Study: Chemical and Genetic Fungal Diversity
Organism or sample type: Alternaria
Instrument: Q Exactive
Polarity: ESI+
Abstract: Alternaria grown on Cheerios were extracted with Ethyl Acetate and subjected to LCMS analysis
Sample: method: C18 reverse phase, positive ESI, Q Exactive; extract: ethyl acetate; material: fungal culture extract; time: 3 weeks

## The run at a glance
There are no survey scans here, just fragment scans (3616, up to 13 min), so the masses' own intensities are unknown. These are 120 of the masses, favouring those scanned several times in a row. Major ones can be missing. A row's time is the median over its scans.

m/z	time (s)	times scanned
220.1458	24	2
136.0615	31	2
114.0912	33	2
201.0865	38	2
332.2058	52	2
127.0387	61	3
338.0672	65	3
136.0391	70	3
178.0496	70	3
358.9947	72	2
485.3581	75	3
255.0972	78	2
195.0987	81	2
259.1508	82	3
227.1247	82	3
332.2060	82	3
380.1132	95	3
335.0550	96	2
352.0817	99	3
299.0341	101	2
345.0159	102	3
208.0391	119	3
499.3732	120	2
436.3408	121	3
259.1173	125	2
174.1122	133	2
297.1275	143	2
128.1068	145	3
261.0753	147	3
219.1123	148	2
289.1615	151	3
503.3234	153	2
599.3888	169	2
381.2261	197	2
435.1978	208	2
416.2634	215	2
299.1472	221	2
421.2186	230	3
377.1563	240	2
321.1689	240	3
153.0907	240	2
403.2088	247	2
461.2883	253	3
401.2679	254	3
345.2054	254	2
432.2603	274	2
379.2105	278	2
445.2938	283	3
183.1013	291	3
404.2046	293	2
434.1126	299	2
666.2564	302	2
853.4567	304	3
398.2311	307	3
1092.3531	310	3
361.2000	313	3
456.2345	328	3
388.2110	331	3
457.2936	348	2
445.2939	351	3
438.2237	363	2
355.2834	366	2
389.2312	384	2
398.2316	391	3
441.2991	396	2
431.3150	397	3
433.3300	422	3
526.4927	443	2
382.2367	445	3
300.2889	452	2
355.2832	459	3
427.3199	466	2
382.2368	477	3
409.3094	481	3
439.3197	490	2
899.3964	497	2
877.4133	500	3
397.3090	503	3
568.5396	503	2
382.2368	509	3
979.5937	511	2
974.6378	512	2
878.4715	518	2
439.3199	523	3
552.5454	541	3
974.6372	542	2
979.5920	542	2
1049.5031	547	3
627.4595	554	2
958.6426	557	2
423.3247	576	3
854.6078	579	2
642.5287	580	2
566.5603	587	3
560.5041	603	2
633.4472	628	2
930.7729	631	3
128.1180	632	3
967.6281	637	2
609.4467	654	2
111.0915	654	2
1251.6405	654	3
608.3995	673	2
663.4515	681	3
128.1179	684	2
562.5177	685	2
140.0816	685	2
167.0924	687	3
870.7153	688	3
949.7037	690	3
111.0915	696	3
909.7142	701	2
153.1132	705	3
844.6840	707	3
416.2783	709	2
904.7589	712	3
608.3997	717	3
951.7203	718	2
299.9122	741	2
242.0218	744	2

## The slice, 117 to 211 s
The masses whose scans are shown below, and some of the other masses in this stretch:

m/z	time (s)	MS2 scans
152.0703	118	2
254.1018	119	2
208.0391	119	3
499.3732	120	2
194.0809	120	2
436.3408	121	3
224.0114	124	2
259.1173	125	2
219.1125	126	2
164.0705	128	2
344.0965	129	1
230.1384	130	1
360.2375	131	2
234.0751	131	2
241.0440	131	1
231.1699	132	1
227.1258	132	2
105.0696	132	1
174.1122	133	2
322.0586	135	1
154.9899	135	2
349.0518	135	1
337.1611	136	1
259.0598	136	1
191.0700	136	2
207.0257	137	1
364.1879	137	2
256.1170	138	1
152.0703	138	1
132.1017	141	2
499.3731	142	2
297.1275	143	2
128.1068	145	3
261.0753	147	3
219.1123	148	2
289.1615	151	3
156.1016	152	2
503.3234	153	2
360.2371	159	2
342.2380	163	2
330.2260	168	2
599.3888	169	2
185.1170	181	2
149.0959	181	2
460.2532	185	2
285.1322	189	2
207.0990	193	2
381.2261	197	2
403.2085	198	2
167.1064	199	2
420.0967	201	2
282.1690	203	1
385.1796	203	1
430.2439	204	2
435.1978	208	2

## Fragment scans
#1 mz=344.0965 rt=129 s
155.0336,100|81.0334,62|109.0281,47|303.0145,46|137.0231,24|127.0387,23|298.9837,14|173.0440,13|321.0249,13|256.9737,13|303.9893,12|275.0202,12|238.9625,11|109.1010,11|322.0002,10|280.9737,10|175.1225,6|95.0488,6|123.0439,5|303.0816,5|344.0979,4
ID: Likely formula C14H14O9 ([M+NH4]+, ion C14H18NO9+).
Peak formulas, by exact mass:
- 81.0334 C5H5O+
- 95.0488 C6H7O+
- 109.0281 C6H5O2+
- 109.1010 C8H13+
- 123.0439 C7H7O2+
- 127.0387 C6H7O3+
- 137.0231 C7H5O3+
- 155.0336 C7H7O4+ (loss of C7H11NO5)
- 173.0440 C7H9O5+ (loss of C7H9NO4)
- 344.0979 precursor

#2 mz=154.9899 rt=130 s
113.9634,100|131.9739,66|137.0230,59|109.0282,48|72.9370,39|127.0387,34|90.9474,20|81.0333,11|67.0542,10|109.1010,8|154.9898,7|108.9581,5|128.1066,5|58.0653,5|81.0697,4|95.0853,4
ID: Probably not a sample metabolite as such: iron adduct ion, FeC4H7N2O+.

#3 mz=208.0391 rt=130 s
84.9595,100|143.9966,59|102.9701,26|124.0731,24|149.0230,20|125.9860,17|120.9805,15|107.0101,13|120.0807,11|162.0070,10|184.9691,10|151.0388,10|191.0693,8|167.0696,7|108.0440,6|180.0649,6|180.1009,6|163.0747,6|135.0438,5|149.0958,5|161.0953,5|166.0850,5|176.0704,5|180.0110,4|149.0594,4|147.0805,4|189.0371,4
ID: Reads as inorganic or metal-containing ion. A better scan would help confirm this.

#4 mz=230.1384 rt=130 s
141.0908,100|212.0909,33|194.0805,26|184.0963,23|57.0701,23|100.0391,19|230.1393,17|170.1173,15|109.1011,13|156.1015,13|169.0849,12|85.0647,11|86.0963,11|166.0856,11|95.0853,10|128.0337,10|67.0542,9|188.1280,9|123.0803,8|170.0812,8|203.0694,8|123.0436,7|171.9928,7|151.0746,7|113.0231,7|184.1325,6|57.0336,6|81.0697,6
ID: Likely formula C11H19NO4 ([M+H]+, ion C11H20NO4+).
Peak formulas, by exact mass:
- 57.0336 C3H5O+ (loss of C8H15NO3)
- 57.0701 C4H9+ (loss of C7H11NO4)
- 67.0542 C5H7+ (loss of C6H13NO4)
- 81.0697 C6H9+ (loss of C5H11NO4)
- 85.0647 C5H9O+ (loss of C6H11NO3)
- 86.0963 C5H12N+ (loss of C6H8O4)
- 95.0853 C7H11+ (loss of C4H9NO4)
- 100.0391 C4H6NO2+ (loss of C7H14O2)
- 109.1011 C8H13+ (loss of C3H7NO4)
- 113.0231 C5H5O3+ (loss of C6H15NO)
- 123.0436 C7H7O2+
- 123.0803 C8H11O+ (loss of C3H9NO3)
- 128.0337 C5H6NO3+ (loss of C6H14O)
- 141.0908 C8H13O2+ (loss of C3H7NO2)
- 151.0746 C9H11O2+
- 156.1015 C8H14NO2+ (loss of C3H6O2)
- 166.0856 C9H12NO2+
- 169.0849 C9H13O3+ (loss of C2H7NO)
- 170.0812 C8H12NO3+ (loss of C3H8O)
- 170.1173 C9H16NO2+ (loss of C2H4O2)
- 184.0963 C9H14NO3+ (loss of C2H6O)
- 184.1325 C10H18NO2+ (loss of CH2O2)
- 188.1280 C9H18NO3+ (loss of C2H2O)
- 230.1393 precursor

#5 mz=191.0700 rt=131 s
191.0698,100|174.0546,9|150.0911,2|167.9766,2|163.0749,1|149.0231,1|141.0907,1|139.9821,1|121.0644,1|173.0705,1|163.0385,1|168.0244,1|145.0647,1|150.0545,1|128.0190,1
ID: Ion formula probably C11H11O3+. A better scan would help confirm this.

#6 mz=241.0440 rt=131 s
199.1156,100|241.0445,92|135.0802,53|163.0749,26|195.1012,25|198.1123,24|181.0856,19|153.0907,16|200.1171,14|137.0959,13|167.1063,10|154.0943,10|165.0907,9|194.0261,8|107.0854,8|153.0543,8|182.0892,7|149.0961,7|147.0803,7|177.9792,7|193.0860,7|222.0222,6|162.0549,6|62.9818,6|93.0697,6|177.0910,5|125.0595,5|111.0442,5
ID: No formula scored well. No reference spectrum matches.

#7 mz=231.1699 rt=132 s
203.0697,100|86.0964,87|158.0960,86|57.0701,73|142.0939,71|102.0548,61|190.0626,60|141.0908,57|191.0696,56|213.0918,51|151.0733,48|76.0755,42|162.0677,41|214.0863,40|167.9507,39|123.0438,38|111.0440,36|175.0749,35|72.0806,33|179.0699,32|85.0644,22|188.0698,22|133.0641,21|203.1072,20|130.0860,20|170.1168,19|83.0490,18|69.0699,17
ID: Ion formula probably C11H23N2O3+. A better scan would help confirm this.

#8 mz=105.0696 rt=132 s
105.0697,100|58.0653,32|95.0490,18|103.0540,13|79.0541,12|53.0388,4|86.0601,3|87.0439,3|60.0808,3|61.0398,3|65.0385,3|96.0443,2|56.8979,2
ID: Ion formula C8H9+; adduct and structure open. Possibly formed in the source.

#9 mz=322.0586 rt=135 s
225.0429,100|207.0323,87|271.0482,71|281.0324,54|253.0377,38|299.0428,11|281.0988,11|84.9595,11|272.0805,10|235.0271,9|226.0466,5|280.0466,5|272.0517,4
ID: Reads as siloxane background ion.

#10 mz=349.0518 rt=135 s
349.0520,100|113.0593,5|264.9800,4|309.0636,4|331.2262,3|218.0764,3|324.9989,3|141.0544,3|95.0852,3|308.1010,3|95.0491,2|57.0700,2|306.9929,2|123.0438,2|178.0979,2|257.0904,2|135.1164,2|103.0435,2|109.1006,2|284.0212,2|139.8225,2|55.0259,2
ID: Ion formula probably C14H14NaO9+. This ion alone may not settle the call.

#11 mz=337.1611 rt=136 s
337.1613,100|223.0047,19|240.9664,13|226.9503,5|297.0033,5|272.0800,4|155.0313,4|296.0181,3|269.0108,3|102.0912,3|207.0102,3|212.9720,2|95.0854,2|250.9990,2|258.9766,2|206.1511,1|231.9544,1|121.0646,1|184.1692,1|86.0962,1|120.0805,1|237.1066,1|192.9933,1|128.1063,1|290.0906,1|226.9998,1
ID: Ion formula probably C16H26NaO6+. This ion alone may not settle the call.

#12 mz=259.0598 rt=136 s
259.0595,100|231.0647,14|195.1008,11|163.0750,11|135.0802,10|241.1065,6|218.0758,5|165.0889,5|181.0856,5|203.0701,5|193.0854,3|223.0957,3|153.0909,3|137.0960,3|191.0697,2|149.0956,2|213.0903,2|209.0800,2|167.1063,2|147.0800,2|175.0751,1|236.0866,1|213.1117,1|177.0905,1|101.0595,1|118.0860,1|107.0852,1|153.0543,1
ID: Ion formula C14H11O5+; adduct and structure open. A better scan would help confirm this.

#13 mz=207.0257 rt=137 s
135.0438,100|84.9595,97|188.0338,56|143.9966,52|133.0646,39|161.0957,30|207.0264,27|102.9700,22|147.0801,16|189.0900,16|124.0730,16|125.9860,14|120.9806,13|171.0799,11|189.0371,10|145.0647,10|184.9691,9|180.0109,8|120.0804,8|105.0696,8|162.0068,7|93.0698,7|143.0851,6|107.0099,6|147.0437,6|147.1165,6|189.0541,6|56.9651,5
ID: Ion formula probably C8H8NaO5+. This ion alone may not settle the call. Much of the strong signal is not assigned to this ion.

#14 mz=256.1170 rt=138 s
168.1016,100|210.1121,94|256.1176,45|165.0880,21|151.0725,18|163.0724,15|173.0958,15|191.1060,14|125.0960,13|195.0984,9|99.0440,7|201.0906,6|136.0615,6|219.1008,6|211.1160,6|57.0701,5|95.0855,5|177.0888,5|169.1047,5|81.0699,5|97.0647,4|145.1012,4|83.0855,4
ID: Ion formula probably C12H18NO5+.
Peak formulas, by exact mass:
- 57.0701 C4H9+ (loss of C8H9NO5)
- 81.0699 C6H9+ (loss of C6H9NO5)
- 83.0855 C6H11+ (loss of C6H7NO5)
- 95.0855 C7H11+ (loss of C5H7NO5)
- 97.0647 C6H9O+ (loss of C6H9NO4)
- 99.0440 C5H7O2+ (loss of C7H11NO3)
- 125.0960 C8H13O+ (loss of C4H5NO4)
- 145.1012 C11H13+ (loss of CH5NO5)
- 168.1016 C9H14NO2+ (loss of C3H4O3)
- 210.1121 C11H16NO3+ (loss of CH2O2)
- 256.1176 precursor

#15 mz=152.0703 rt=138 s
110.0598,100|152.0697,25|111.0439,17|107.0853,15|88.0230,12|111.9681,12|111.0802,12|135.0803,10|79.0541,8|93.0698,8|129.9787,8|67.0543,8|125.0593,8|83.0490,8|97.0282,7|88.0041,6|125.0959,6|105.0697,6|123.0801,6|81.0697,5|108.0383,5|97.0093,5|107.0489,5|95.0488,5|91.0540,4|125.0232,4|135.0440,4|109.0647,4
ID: Likely formula C8H9NO2 ([M+H]+, ion C8H10NO2+).
Peak formulas, by exact mass:
- 67.0543 C5H7+ (loss of C3H3NO2)
- 79.0541 C6H7+ (loss of C2H3NO2)
- 81.0697 C6H9+ (loss of C2HNO2)
- 83.0490 C5H7O+ (loss of C3H3NO)
- 91.0540 C7H7+ (loss of CH3NO2)
- 93.0698 C7H9+ (loss of CHNO2)
- 95.0488 C6H7O+ (loss of C2H3NO)
- 97.0282 C5H5O2+ (loss of C3H5N)
- 107.0489 C7H7O+ (loss of CH3NO)
- 109.0647 C7H9O+ (loss of HNCO)
- 110.0598 C6H8NO+ (loss of C2H2O)
- 111.0439 C6H7O2+ (loss of C2H3N)
- 125.0593 C7H9O2+ (loss of HCN)
- 135.0440 C8H7O2+ (loss of NH3)
- 152.0697 precursor
Possible structures for C8H9NO2 [M+H]+ (probability):
- 0.30 Acetaminophen, CC(=O)Nc1ccc(O)cc1
- 0.17 3-Acetamidophenol, CC(=O)Nc1cccc(O)c1
- 0.53 other

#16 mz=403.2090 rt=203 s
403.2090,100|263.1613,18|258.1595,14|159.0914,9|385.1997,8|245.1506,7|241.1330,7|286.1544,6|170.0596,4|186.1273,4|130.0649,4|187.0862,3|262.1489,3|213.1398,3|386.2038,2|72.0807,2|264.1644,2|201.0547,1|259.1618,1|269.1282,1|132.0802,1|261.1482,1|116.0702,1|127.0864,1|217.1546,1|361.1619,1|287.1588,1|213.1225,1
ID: Likely formula C21H32O6 ([M+Na]+, ion C21H32NaO6+).

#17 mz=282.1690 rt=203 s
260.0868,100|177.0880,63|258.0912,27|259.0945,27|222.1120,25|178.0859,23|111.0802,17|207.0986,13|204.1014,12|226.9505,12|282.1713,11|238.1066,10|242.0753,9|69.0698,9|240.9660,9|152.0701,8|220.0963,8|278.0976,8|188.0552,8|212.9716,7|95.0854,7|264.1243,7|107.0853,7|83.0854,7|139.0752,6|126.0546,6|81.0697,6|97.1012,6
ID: Ion formula probably C15H24NO4+. Much of the strong signal is not assigned to this ion.

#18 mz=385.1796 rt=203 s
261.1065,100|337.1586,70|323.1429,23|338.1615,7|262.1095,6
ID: Ion formula probably C13H26N6NaO6+.
Peak formulas, by exact mass:
- 261.1065 C8H15N5O5+•
- 323.1429 C11H20N6NaO4+ (loss of C2H6O2)
- 337.1586 C12H22N6NaO4+ (loss of CH4O2)
Possible structures for C13H26N6O6 [M+Na]+ (probability):
- 0.32 COCN(COC)c1nc(N(CO)CO)nc(N(COC)COC)n1
- 0.12 COCN(CO)c1nc(N(CO)COC)nc(N(COC)COC)n1
- 0.56 other

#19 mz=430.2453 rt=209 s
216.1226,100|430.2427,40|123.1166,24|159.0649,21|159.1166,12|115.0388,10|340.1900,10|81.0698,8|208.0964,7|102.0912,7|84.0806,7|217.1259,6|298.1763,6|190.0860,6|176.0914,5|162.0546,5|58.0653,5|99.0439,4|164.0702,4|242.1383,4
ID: Low-mass fragments fit 159.1166 C12H15+, 159.0649 C7H11O4+, 123.1166 C9H15+, 115.0388 C5H7O3+, 102.0912 C5H12NO+, 84.0806 C5H10N+, 81.0698 C6H9+. No formula scored well. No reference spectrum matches.

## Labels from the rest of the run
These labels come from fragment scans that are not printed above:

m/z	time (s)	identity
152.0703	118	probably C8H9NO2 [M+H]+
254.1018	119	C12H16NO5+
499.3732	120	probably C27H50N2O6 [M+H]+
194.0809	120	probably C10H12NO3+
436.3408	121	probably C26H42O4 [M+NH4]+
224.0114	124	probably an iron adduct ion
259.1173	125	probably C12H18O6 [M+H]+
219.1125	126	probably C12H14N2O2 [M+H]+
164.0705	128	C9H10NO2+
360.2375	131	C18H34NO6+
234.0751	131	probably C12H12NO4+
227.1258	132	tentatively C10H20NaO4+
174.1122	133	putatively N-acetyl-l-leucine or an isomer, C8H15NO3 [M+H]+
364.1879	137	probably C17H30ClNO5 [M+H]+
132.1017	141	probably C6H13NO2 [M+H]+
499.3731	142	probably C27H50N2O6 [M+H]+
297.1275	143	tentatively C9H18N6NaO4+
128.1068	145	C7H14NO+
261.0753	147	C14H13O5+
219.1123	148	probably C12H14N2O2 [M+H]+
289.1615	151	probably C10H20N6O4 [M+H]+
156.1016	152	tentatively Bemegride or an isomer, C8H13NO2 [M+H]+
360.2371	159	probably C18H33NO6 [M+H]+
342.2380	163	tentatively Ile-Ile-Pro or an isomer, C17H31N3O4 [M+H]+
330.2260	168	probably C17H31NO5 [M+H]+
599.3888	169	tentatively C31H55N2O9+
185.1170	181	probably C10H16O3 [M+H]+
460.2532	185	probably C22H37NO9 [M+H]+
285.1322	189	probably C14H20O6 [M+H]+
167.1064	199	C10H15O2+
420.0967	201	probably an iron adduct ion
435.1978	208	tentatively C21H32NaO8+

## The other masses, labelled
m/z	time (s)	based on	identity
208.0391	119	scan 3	probably an inorganic or metal-containing ion
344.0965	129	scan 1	probably C14H14O9 [M+NH4]+
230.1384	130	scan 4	probably C11H19NO4 [M+H]+
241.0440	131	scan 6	unlabelled
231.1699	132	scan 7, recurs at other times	tentatively C11H23N2O3+ (perhaps background, or a peak's tail)
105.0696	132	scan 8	probably C8H9+
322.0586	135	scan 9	probably a siloxane background ion
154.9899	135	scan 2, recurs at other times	probably an iron adduct ion (perhaps background, or a peak's tail)
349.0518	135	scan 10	tentatively C14H14NaO9+
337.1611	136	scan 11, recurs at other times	tentatively C16H26NaO6+ (perhaps background, or a peak's tail)
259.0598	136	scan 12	probably C14H11O5+
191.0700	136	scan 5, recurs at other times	tentatively C11H11O3+ (perhaps background, or a peak's tail)
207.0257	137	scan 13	tentatively C8H8NaO5+ (the spectrum may be mixed)
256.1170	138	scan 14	tentatively C12H18NO5+
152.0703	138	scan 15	probably C8H9NO2 [M+H]+
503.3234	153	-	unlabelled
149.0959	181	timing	probably [M+H-2H2O]+ of the molecule that gives 185.1170 (C10H16O3)
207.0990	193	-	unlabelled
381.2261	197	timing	probably [M+H]+ of the molecule that gives 403.2085 (C21H32O6)
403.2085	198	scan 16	probably C21H32O6 [M+Na]+
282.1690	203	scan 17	tentatively C15H24NO4+ (the spectrum may be mixed)
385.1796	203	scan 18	tentatively C13H26N6NaO6+
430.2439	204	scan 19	unlabelled

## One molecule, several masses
- At 181 s, 2 masses probably come from one molecule, C10H16O3: 185.1170 [M+H]+ and 149.0959 [M+H-2H2O]+.
- At 198 s, 2 masses probably come from one molecule, C21H32O6: 403.2085 [M+Na]+ and 381.2261 [M+H]+.